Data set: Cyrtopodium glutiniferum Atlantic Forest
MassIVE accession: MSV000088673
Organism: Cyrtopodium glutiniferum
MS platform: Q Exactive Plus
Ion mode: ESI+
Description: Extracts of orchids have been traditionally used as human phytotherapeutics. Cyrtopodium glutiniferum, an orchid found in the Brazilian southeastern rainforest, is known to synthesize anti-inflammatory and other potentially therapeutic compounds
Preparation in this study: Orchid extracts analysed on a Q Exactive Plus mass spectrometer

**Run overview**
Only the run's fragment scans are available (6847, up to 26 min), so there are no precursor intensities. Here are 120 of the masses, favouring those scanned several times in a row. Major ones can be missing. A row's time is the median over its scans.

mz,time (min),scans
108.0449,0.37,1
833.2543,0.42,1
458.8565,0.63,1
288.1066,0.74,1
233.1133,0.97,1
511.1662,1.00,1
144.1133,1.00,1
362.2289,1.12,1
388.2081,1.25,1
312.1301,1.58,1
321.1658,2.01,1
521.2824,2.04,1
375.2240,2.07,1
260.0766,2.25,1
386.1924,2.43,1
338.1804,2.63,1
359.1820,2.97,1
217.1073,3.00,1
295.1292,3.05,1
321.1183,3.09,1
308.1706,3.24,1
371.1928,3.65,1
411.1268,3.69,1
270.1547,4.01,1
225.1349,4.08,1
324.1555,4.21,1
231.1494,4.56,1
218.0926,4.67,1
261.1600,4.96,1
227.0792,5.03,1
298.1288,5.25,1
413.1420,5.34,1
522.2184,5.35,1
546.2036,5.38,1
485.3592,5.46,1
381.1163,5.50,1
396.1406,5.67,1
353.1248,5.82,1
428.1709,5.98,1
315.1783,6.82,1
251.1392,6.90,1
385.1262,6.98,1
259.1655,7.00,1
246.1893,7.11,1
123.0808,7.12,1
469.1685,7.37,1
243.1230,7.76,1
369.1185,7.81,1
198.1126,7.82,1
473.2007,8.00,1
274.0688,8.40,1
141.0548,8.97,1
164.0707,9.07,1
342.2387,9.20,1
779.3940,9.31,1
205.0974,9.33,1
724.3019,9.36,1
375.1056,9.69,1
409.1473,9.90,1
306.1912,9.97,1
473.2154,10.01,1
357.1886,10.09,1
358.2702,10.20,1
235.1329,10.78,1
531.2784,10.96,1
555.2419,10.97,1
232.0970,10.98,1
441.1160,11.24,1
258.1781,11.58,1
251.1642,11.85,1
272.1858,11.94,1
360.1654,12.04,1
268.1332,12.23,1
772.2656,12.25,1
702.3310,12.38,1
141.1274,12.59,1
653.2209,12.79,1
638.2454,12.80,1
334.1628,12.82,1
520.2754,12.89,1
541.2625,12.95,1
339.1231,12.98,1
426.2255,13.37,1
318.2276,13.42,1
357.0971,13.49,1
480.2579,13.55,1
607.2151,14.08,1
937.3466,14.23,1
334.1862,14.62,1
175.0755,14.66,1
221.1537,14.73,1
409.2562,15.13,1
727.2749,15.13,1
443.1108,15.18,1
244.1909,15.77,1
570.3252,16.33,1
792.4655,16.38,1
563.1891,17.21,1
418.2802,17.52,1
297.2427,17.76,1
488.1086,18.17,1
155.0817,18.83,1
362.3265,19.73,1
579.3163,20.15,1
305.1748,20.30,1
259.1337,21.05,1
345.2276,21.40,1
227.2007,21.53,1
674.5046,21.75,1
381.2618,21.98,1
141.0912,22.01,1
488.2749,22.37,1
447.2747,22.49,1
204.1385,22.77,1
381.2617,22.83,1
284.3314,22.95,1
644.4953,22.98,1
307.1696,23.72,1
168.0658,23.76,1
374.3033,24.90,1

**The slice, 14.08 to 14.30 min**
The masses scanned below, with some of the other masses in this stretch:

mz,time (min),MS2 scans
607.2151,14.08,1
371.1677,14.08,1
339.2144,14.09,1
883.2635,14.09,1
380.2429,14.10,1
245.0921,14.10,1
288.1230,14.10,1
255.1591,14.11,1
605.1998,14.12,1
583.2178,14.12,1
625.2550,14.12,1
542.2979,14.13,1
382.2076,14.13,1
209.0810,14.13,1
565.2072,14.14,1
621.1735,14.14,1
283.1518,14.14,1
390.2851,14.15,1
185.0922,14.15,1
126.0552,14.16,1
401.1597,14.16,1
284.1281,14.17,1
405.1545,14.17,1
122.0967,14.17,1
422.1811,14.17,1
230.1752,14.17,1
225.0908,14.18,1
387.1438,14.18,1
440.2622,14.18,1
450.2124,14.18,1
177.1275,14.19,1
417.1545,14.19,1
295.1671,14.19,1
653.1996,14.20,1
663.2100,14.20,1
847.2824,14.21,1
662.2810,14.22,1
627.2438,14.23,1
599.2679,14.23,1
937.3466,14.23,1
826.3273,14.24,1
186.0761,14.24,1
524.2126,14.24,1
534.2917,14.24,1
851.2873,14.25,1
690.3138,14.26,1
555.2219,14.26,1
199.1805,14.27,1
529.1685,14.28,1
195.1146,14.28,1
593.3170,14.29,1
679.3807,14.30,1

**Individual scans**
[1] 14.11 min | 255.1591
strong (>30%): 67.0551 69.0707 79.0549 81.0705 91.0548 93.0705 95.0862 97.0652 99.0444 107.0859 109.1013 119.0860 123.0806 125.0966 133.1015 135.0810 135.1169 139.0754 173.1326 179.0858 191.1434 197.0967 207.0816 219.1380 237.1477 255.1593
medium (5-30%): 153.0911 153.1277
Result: Composition C14H23O4+; not identified further.
Peak assignments:
m/z 67.0551 C5H7+ (loss of C9H16O4)
m/z 69.0707 C5H9+ (loss of C9H14O4)
m/z 79.0549 C6H7+ (loss of C8H16O4)
m/z 81.0705 C6H9+ (loss of C8H14O4)
m/z 91.0548 C7H7+ (loss of C7H16O4)
m/z 93.0705 C7H9+ (loss of C7H14O4)
m/z 95.0862 C7H11+ (loss of C7H12O4)
m/z 97.0652 C6H9O+ (loss of C8H14O3)
m/z 99.0444 C5H7O2+ (loss of C9H16O2)
m/z 107.0859 C8H11+ (loss of C6H12O4)
m/z 109.1013 C8H13+ (loss of C6H10O4)
m/z 119.0860 C9H11+ (loss of C5H12O4)
m/z 123.0806 C8H11O+ (loss of C6H12O3)
m/z 125.0966 C8H13O+ (loss of C6H10O3)
m/z 133.1015 C10H13+ (loss of C4H10O4)
m/z 135.0810 C9H11O+ (loss of C5H12O3)
m/z 135.1169 C10H15+ (loss of C4H8O4)
m/z 139.0754 C8H11O2+ (loss of C6H12O2)
m/z 153.0911 C9H13O2+ (loss of C5H10O2)
m/z 153.1277 C10H17O+ (loss of C4H6O3)
m/z 173.1326 C13H17+
m/z 191.1434 C13H19O+ (loss of CH2O2 + H2O)
m/z 219.1380 C14H19O2+ (loss of 2 H2O)
m/z 255.1593 C14H23O4+ precursor

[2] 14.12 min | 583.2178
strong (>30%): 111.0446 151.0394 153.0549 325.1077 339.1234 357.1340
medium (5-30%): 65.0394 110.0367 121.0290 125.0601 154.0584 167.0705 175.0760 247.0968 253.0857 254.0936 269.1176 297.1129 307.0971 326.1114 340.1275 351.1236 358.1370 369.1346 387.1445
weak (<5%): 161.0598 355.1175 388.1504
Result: Tentative composition C31H35O11+.
Peak assignments:
m/z 65.0394 C5H5+
m/z 110.0367 C6H6O2+•
m/z 111.0446 C6H7O2+
m/z 121.0290 C7H5O2+
m/z 125.0601 C7H9O2+
m/z 151.0394 C8H7O3+
m/z 153.0549 C8H9O3+
m/z 161.0598 C10H9O2+
m/z 167.0705 C9H11O3+
m/z 175.0760 C11H11O2+
m/z 247.0968 C14H15O4+
m/z 269.1176 C17H17O3+
m/z 297.1129 C18H17O4+
m/z 307.0971 C19H15O4+
m/z 325.1077 C19H17O5+
m/z 339.1234 C20H19O5+
m/z 351.1236 C21H19O5+
m/z 357.1340 C20H21O6+
m/z 369.1346 C21H21O6+
m/z 387.1445 C21H23O7+ (loss of C10H12O4)

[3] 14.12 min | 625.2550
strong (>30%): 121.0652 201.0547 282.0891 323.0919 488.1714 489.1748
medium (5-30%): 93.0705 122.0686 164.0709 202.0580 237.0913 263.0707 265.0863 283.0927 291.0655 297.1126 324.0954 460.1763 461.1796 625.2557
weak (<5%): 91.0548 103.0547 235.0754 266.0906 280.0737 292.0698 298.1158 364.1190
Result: Tentatively Cannabisin D, COc1cc(C2c3cc(O)c(OC)cc3C=C(C(=O)NCCc3ccc(O)cc3)C2C(=O)NCCc2ccc(O)cc2)ccc1O or a related isomer (C36H36N2O8, [M+H]+).
Chance of each structure for C36H36N2O8 [M+H]+:
Cannabisin D, COc1cc(C2c3cc(O)c(OC)cc3C=C(C(=O)NCCc3ccc(O)cc3)C2C(=O)NCCc2ccc(O)cc2)ccc1O (32%)
COc1cc(C2c3cc(O)c(OC)cc3C(=CC(=O)NCCc3ccc(O)cc3)C2C(=O)NCCc2ccc(O)cc2)ccc1O (8%)
Grossamide or its isomer, COc1cc(C2Oc3c(OC)cc(C=CC(=O)NCCc4ccc(O)cc4)cc3C2C(=O)NCCc2ccc(O)cc2)ccc1O (6%)
Heliotropamide, COc1cc(C=C2C(=O)N(CCc3ccc(O)cc3)C(c3ccc(O)c(OC)c3)C2C(=O)NCCc2ccc(O)cc2)ccc1O (3%)
COc1cc(C=C(C(=O)NCCc2ccc(O)cc2)C(=Cc2ccc(O)c(OC)c2)C(=O)NCCc2ccc(O)cc2)ccc1O (3%)
not listed (48%)
Peak assignments:
m/z 93.0705 C7H9+
m/z 103.0547 C8H7+
m/z 121.0652 C8H9O+
m/z 164.0709 C9H10NO2+
m/z 201.0547 C12H9O3+
m/z 237.0913 C16H13O2+
m/z 263.0707 C17H11O3+
m/z 265.0863 C17H13O3+
m/z 282.0891 C17H14O4+•
m/z 291.0655 C18H11O4+
m/z 297.1126 C18H17O4+
m/z 323.0919 C19H15O5+
m/z 364.1190 C21H18NO5+
m/z 460.1763 C27H26NO6+ (loss of C9H11NO2)
m/z 488.1714 C28H26NO7+ (loss of C8H11NO)
m/z 625.2557 C36H37N2O8+ precursor

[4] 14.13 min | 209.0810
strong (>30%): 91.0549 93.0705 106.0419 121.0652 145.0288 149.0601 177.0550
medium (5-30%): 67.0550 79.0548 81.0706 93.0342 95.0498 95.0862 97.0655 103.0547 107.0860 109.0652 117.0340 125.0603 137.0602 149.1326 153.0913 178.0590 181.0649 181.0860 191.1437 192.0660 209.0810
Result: Composition C11H13O4+; not identified further.
Peak assignments:
m/z 67.0550 C5H7+ (loss of C6H6O4)
m/z 79.0548 C6H7+ (loss of C5H6O4)
m/z 81.0706 C6H9+ (loss of C5H4O4)
m/z 91.0549 C7H7+ (loss of C4H6O4)
m/z 93.0342 C6H5O+ (loss of C5H8O3)
m/z 93.0705 C7H9+ (loss of C4H4O4)
m/z 95.0498 C6H7O+ (loss of C5H6O3)
m/z 95.0862 C7H11+ (loss of C4H2O4)
m/z 97.0655 C6H9O+ (loss of C5H4O3)
m/z 103.0547 C8H7+ (loss of C3H6O4)
m/z 106.0419 C7H6O+•
m/z 107.0860 C8H11+ (loss of C3H2O4)
m/z 109.0652 C7H9O+ (loss of C4H4O3)
m/z 117.0340 C8H5O+ (loss of C3H8O3)
m/z 121.0652 C8H9O+ (loss of C3H4O3)
m/z 125.0603 C7H9O2+ (loss of C4H4O2)
m/z 137.0602 C8H9O2+ (loss of C3H4O2)
m/z 145.0288 C9H5O2+
m/z 149.0601 C9H9O2+ (loss of C2H4O2)
m/z 153.0913 C9H13O2+ (loss of C2O2)
m/z 177.0550 C10H9O3+ (loss of CH4O)
m/z 181.0860 C10H13O3+ (loss of CO)
m/z 209.0810 C11H13O4+ precursor

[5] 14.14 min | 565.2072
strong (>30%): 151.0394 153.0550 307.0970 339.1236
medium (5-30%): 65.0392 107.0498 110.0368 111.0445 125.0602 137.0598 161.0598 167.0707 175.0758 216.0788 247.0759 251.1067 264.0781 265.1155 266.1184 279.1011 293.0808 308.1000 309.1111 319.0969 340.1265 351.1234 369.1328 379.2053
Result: Tentative composition C31H33O10+.
Peak assignments:
m/z 65.0392 C5H5+
m/z 107.0498 C7H7O+
m/z 111.0445 C6H7O2+
m/z 125.0602 C7H9O2+
m/z 137.0598 C8H9O2+
m/z 151.0394 C8H7O3+
m/z 153.0550 C8H9O3+
m/z 161.0598 C10H9O2+
m/z 167.0707 C9H11O3+
m/z 175.0758 C11H11O2+
m/z 216.0788 C13H12O3+•
m/z 247.0759 C17H11O2+
m/z 251.1067 C17H15O2+
m/z 307.0970 C19H15O4+
m/z 319.0969 C20H15O4+
m/z 339.1236 C20H19O5+
m/z 351.1234 C21H19O5+

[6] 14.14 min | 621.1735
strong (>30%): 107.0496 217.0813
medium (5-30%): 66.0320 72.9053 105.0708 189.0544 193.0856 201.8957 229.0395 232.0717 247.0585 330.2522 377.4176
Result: Tentative composition C31H34KO11+. This ion alone may not settle the call.
Peak assignments:
m/z 105.0708 C8H9+
m/z 107.0496 C7H7O+
m/z 247.0585 C8H16KO6+

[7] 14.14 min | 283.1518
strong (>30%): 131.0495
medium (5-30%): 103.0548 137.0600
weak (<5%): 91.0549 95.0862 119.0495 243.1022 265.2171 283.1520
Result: Tentative composition C13H24NaO5+. The call may need more than this one scan.
Peak assignments:
m/z 103.0548 C8H7+
m/z 131.0495 C9H7O+
m/z 137.0600 C8H9O2+
m/z 283.1520 C13H24NaO5+ precursor

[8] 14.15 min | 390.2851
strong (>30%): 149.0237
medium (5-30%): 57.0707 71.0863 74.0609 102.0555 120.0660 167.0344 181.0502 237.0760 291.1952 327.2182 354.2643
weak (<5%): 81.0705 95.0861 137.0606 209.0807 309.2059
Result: Likely formula C20H39NO6 ([M+H]+, ion C20H40NO6+). This scan alone may not settle the call.
Peak assignments:
m/z 57.0707 C4H9+
m/z 71.0863 C5H11+
m/z 74.0609 C3H8NO+
m/z 102.0555 C4H8NO2+
m/z 120.0660 C4H10NO3+
m/z 149.0237 C8H5O3+
m/z 167.0344 C8H7O4+
m/z 181.0502 C9H9O4+
m/z 327.2182 C18H31O5+
m/z 354.2643 C20H36NO4+ (loss of 2 H2O)

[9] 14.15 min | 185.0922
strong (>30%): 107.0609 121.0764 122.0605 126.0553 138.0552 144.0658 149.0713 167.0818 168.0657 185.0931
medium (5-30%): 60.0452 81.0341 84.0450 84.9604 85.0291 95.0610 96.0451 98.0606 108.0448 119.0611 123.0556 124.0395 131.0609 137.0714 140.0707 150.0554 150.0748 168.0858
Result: Composition C8H13N2O3+; not identified further.
Peak assignments:
m/z 60.0452 C2H6NO+ (loss of C6H7NO2)
m/z 81.0341 C5H5O+ (loss of C3H8N2O2)
m/z 84.0450 C4H6NO+ (loss of C4H7NO2)
m/z 85.0291 C4H5O2+ (loss of C4H8N2O)
m/z 95.0610 C5H7N2+ (loss of C3H6O3)
m/z 96.0451 C5H6NO+ (loss of C3H7NO2)
m/z 98.0606 C5H8NO+ (loss of C3H5NO2)
m/z 107.0609 C6H7N2+ (loss of C2H6O3)
m/z 108.0448 C6H6NO+ (loss of C2H7NO2)
m/z 119.0611 C7H7N2+
m/z 121.0764 C7H9N2+ (loss of CH2O2 + H2O)
m/z 122.0605 C7H8NO+ (loss of CH5NO2)
m/z 123.0556 C6H7N2O+ (loss of C2H6O2)
m/z 124.0395 C6H6NO2+ (loss of C2H7NO)
m/z 126.0553 C6H8NO2+ (loss of C2H5NO)
m/z 131.0609 C8H7N2+ (loss of 3 H2O)
m/z 137.0714 C7H9N2O+ (loss of CH4O2)
m/z 138.0552 C7H8NO2+ (loss of CH5NO)
m/z 140.0707 C7H10NO2+ (loss of CH3NO)
m/z 144.0658 C6H10NO3+ (loss of C2H3N)
m/z 149.0713 C8H9N2O+ (loss of 2 H2O)
m/z 150.0554 C8H8NO2+ (loss of H2O + NH3)
m/z 167.0818 C8H11N2O2+ (loss of H2O)
m/z 168.0657 C8H10NO3+ (loss of NH3)
m/z 185.0931 C8H13N2O3+ precursor

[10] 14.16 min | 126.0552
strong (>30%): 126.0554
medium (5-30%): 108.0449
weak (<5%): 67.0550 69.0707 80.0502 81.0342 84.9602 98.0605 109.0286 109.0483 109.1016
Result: Composition C6H8NO2+; not identified further.
Peak assignments:
m/z 80.0502 C5H6N+ (loss of CH2O2)
m/z 81.0342 C5H5O+ (loss of CH3NO)
m/z 108.0449 C6H6NO+ (loss of H2O)
m/z 109.0286 C6H5O2+ (loss of NH3)
m/z 126.0554 C6H8NO2+ precursor

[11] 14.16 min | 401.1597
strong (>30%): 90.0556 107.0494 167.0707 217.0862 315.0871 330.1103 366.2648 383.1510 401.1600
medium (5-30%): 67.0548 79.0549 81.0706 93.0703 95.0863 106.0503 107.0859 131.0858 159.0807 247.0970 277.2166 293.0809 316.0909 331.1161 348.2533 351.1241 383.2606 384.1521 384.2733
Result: Tentative composition C22H25O7+.
Peak assignments:
m/z 67.0548 C5H7+
m/z 79.0549 C6H7+
m/z 81.0706 C6H9+
m/z 93.0703 C7H9+
m/z 95.0863 C7H11+
m/z 107.0494 C7H7O+
m/z 107.0859 C8H11+
m/z 131.0858 C10H11+
m/z 159.0807 C11H11O+
m/z 167.0707 C9H11O3+
m/z 217.0862 C13H13O3+ (loss of C9H12O4)
m/z 247.0970 C14H15O4+ (loss of C8H10O3)
m/z 315.0871 C17H15O6+ (loss of C5H10O)
m/z 330.1103 C18H18O6+•
m/z 351.1241 C21H19O5+
m/z 383.1510 C22H23O6+ (loss of H2O)
m/z 401.1600 C22H25O7+ precursor

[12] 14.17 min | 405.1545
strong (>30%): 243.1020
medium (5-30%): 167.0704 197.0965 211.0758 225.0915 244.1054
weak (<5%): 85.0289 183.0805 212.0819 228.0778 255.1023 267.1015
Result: Likely formula C21H24O8 ([M+H]+, ion C21H25O8+).
Peak assignments:
m/z 167.0704 C9H11O3+
m/z 197.0965 C14H13O+
m/z 211.0758 C14H11O2+ (loss of C7H14O6)
m/z 225.0915 C15H13O2+ (loss of C6H12O6)
m/z 243.1020 C15H15O3+ (loss of C6H10O5)

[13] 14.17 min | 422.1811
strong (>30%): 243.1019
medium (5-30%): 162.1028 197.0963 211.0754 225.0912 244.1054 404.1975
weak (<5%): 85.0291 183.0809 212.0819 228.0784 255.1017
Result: Comes out with scan 12, and together they fit one molecule, C21H24O8, as [M+H]+ there and [M+NH4]+ here. That would make the ion C21H28NO8+.
Peak assignments:
m/z 197.0963 C14H13O+
m/z 211.0754 C14H11O2+
m/z 225.0912 C15H13O2+ (loss of C6H15NO6)
m/z 243.1019 C15H15O3+ (loss of C6H13NO5)

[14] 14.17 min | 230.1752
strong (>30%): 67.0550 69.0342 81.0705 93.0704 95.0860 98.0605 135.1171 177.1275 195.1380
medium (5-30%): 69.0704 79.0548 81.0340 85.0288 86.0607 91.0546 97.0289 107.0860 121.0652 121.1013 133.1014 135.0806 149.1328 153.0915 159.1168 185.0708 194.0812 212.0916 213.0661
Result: Composition C12H24NO3+; not identified further.
Peak assignments:
m/z 67.0550 C5H7+ (loss of C7H17NO3)
m/z 69.0342 C4H5O+ (loss of C8H19NO2)
m/z 69.0704 C5H9+ (loss of C7H15NO3)
m/z 79.0548 C6H7+
m/z 81.0340 C5H5O+
m/z 81.0705 C6H9+ (loss of C6H15NO3)
m/z 85.0288 C4H5O2+ (loss of C8H19NO)
m/z 91.0546 C7H7+
m/z 93.0704 C7H9+
m/z 95.0860 C7H11+ (loss of C5H13NO3)
m/z 97.0289 C5H5O2+
m/z 107.0860 C8H11+
m/z 121.0652 C8H9O+
m/z 121.1013 C9H13+
m/z 133.1014 C10H13+
m/z 135.0806 C9H11O+
m/z 135.1171 C10H15+
m/z 149.1328 C11H17+
m/z 153.0915 C9H13O2+
m/z 159.1168 C12H15+
m/z 177.1275 C12H17O+ (loss of 2 H2O + NH3)
m/z 195.1380 C12H19O2+ (loss of H2O + NH3)

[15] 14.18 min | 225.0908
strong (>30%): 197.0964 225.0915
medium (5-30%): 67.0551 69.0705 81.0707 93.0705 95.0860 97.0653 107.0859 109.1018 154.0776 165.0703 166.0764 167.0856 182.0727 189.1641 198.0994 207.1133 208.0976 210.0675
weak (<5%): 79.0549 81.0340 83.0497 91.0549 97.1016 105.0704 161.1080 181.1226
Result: Tentative composition C15H13O2+.
Peak assignments:
m/z 67.0551 C5H7+ (loss of C10H6O2)
m/z 79.0549 C6H7+ (loss of C9H6O2)
m/z 81.0340 C5H5O+ (loss of C10H8O)
m/z 83.0497 C5H7O+ (loss of C10H6O)
m/z 91.0549 C7H7+ (loss of C8H6O2)
m/z 93.0705 C7H9+ (loss of C8H4O2)
m/z 105.0704 C8H9+ (loss of C7H4O2)
m/z 165.0703 C13H9+ (loss of C2H4O2)
m/z 167.0856 C13H11+ (loss of C2H2O2)
m/z 182.0727 C13H10O+•
m/z 197.0964 C14H13O+ (loss of CO)
m/z 210.0675 C14H10O2+•
m/z 225.0915 C15H13O2+ precursor

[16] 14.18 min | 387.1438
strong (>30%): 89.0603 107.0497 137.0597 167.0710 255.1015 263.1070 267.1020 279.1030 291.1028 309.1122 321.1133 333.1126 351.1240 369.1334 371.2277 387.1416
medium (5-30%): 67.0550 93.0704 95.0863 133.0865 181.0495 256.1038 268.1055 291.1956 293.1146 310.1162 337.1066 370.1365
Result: Precursor loses H2O to 369.1334, 2 H2O to 351.1240, 3 H2O to 333.1126, C5H8O4 to 255.1015. Low-mass fragments fit 167.0710 C9H11O3+, 133.0865 C6H13O3+, 107.0497 C7H7O+, 95.0863 C7H11+, 93.0704 C7H9+, 89.0603 C4H9O2+. Often a marker: 89.0603 (polyethylene glycol unit); isomers are possible. No formula scored well. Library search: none.

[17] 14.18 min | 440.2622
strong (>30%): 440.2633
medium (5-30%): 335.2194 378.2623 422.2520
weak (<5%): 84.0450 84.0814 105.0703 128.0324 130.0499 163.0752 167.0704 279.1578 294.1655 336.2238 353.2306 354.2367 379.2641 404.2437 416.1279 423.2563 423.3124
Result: Likely formula C21H39NO7 ([M+Na]+, ion C21H39NNaO7+).
Peak assignments:
m/z 84.0450 C4H6NO+
m/z 84.0814 C5H10N+
m/z 105.0703 C8H9+
m/z 128.0324 C3H7NNaO3+
m/z 130.0499 C5H8NO3+
m/z 163.0752 C10H11O2+
m/z 167.0704 C9H11O3+
m/z 279.1578 C14H24NaO4+ (loss of C7H15NO3)
m/z 353.2306 C18H34NaO5+ (loss of C3H5NO2)
m/z 378.2623 C20H37NNaO4+ (loss of CH2O3)
m/z 422.2520 C21H37NNaO6+ (loss of H2O)
m/z 440.2633 C21H39NNaO7+ precursor

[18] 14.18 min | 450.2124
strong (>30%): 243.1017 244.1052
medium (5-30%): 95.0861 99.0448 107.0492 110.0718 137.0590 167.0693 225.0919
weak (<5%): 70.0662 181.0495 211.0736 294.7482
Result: Tentative composition C23H32NO8+.
Peak assignments:
m/z 95.0861 C7H11+
m/z 99.0448 C5H7O2+
m/z 107.0492 C7H7O+
m/z 181.0495 C9H9O4+
m/z 225.0919 C15H13O2+
m/z 243.1017 C15H15O3+

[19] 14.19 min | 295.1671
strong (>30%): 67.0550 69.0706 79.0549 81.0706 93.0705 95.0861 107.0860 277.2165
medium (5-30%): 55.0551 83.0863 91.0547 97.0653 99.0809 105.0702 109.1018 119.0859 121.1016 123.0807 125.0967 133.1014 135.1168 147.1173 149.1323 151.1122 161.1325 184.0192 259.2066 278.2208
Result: Low-mass fragments fit 151.1122 C10H15O+, 147.1173 C11H15+, 133.1014 C10H13+, 125.0967 C8H13O+, 123.0807 C8H11O+, 121.1016 C9H13+, 119.0859 C9H11+, 109.1018 C8H13+, 107.0860 C8H11+, 105.0702 C8H9+, 99.0809 C6H11O+, 97.0653 C6H9O+, 95.0861 C7H11+, 93.0705 C7H9+, 91.0547 C7H7+, 83.0863 C6H11+, 81.0706 C6H9+, 79.0549 C6H7+, 69.0706 C5H9+. Often a marker: 91.0547 (benzyl or tropylium); isomers are possible. No formula scored well. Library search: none.

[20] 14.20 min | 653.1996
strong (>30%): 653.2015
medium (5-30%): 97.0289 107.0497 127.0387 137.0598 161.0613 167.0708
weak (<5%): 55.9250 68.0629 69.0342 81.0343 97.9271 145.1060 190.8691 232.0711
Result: Low-mass fragments fit 107.0497 C7H7O+, 97.0289 C5H5O2+, 81.0343 C5H5O+, 69.0342 C4H5O+. No formula scored well. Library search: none.

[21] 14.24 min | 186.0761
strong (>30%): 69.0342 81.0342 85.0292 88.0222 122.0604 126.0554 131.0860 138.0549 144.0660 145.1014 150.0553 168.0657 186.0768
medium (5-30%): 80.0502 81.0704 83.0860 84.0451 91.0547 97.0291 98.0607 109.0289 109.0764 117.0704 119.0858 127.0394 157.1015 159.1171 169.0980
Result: Composition C8H12NO4+; not identified further.
Peak assignments:
m/z 69.0342 C4H5O+ (loss of C4H7NO3)
m/z 80.0502 C5H6N+ (loss of C3H6O4)
m/z 81.0342 C5H5O+ (loss of C3H7NO3)
m/z 81.0704 C6H9+ (loss of C2H3NO4)
m/z 83.0860 C6H11+ (loss of C2HNO4)
m/z 84.0451 C4H6NO+ (loss of C4H6O3)
m/z 85.0292 C4H5O2+ (loss of C4H7NO2)
m/z 91.0547 C7H7+ (loss of CH5NO4)
m/z 97.0291 C5H5O2+ (loss of C3H7NO2)
m/z 98.0607 C5H8NO+ (loss of C3H4O3)
m/z 109.0289 C6H5O2+ (loss of C2H7NO2)
m/z 122.0604 C7H8NO+ (loss of CH2O2 + H2O)
m/z 126.0554 C6H8NO2+ (loss of C2H4O2)
m/z 127.0394 C6H7O3+ (loss of C2H5NO)
m/z 138.0549 C7H8NO2+ (loss of CH4O2)
m/z 144.0660 C6H10NO3+ (loss of C2H2O)
m/z 150.0553 C8H8NO2+ (loss of 2 H2O)
m/z 168.0657 C8H10NO3+ (loss of H2O)
m/z 186.0768 C8H12NO4+ precursor

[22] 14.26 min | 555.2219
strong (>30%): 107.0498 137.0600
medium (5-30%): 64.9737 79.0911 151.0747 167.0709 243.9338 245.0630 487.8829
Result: Low-mass fragments fit 167.0709 C9H11O3+, 107.0498 C7H7O+. No formula scored well. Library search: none.

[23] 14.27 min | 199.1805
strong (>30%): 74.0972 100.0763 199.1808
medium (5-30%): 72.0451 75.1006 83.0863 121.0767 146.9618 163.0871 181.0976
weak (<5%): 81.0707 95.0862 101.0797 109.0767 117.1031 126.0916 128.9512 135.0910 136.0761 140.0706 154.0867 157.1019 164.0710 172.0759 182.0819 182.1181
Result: Likely formula C11H22N2O ([M+H]+, ion C11H23N2O+).
Chance of each structure for C11H22N2O [M+H]+:
3-cyclohexyl-1,1-diethylurea, CCN(CC)C(=O)NC1CCCCC1 (17%)
3-(cyclopentylmethyl)-1,1-diethylurea, CCN(CC)C(=O)NCC1CCCC1 (5%)
not listed (78%)
Peak assignments:
m/z 72.0451 C3H6NO+ (loss of C8H17N)
m/z 74.0972 C4H12N+ (loss of C7H11NO)
m/z 83.0863 C6H11+ (loss of C5H12N2O)
m/z 100.0763 C5H10NO+ (loss of C6H13N)
m/z 109.0767 C6H9N2+
m/z 199.1808 C11H23N2O+ precursor

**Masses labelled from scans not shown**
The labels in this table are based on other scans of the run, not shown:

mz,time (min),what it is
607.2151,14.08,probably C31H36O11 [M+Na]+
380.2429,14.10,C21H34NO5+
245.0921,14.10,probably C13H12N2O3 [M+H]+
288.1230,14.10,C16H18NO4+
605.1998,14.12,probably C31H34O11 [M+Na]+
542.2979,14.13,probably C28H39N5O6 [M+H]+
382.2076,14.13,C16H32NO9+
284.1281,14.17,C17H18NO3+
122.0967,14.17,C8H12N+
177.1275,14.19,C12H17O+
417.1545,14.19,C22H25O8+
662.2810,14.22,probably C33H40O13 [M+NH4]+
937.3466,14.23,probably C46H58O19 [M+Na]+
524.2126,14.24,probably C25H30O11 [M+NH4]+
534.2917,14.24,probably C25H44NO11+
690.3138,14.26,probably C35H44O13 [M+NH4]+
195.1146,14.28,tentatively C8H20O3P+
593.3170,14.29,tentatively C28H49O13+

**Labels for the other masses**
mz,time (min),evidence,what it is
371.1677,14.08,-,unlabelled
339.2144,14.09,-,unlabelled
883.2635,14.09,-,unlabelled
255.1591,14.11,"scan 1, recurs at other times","C14H23O4+ (perhaps background, or a peak's tail)"
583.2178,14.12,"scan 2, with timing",probably [M+H]+ of the molecule that gives 605.1998 (C31H34O11)
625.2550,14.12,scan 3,"tentatively Cannabisin D or an isomer, C36H36N2O8 [M+H]+"
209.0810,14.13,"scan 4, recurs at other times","C11H13O4+ (perhaps background, or a peak's tail)"
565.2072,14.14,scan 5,tentatively C31H33O10+
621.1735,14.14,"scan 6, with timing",probably [M+K]+ of the molecule that gives 605.1998 (C31H34O11)
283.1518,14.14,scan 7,tentatively C13H24NaO5+
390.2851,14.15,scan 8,probably C20H39NO6 [M+H]+
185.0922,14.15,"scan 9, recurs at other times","C8H13N2O3+ (perhaps background, or a peak's tail)"
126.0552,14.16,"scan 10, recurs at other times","C6H8NO2+ (perhaps background, or a peak's tail)"
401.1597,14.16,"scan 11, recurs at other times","tentatively C22H25O7+ (perhaps background, or a peak's tail)"
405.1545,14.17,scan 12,probably C21H24O8 [M+H]+
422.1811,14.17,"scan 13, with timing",probably [M+NH4]+ of the molecule that gives 405.1545 (C21H24O8)
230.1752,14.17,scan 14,C12H24NO3+
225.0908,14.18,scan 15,tentatively C15H13O2+
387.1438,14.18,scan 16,unlabelled
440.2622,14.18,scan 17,probably C21H39NO7 [M+Na]+
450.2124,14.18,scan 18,tentatively C23H32NO8+
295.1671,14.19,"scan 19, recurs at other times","unlabelled (perhaps background, or a peak's tail)"
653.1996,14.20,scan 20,unlabelled
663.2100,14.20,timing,probably [M+K]+ of the molecule that gives 625.2550 (tentatively Cannabisin D or an isomer)
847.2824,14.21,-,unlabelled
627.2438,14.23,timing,probably [M+H-H2O]+ of the molecule that gives 662.2810 (C33H40O13)
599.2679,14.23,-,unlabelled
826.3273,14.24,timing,probably [2M+NH4]+ of the molecule that gives 405.1545 (C21H24O8)
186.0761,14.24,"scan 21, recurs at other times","C8H12NO4+ (perhaps background, or a peak's tail)"
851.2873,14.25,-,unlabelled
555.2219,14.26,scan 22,unlabelled
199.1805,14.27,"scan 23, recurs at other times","probably C11H22N2O [M+H]+ (perhaps background, or a peak's tail)"
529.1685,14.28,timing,probably [M+Na]+ of the molecule that gives 524.2126 (C25H30O11)
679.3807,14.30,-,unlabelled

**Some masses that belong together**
- At 14.12 min, 3 masses probably come from one molecule, C31H34O11: 605.1998 [M+Na]+, 583.2178 [M+H]+ and 621.1735 [M+K]+.
- At 14.12 min, 2 masses probably come from one molecule, tentatively Cannabisin D or an isomer (C36H36N2O8): 625.2550 [M+H]+ and 663.2100 [M+K]+.
- At 14.17 min, 3 masses probably come from one molecule, C21H24O8: 405.1545 [M+H]+, 422.1811 [M+NH4]+ and 826.3273 [2M+NH4]+.
- At 14.22 min, 2 masses probably come from one molecule, C33H40O13: 662.2810 [M+NH4]+ and 627.2438 [M+H-H2O]+.
- At 14.24 min, 2 masses probably come from one molecule, C25H30O11: 524.2126 [M+NH4]+ and 529.1685 [M+Na]+.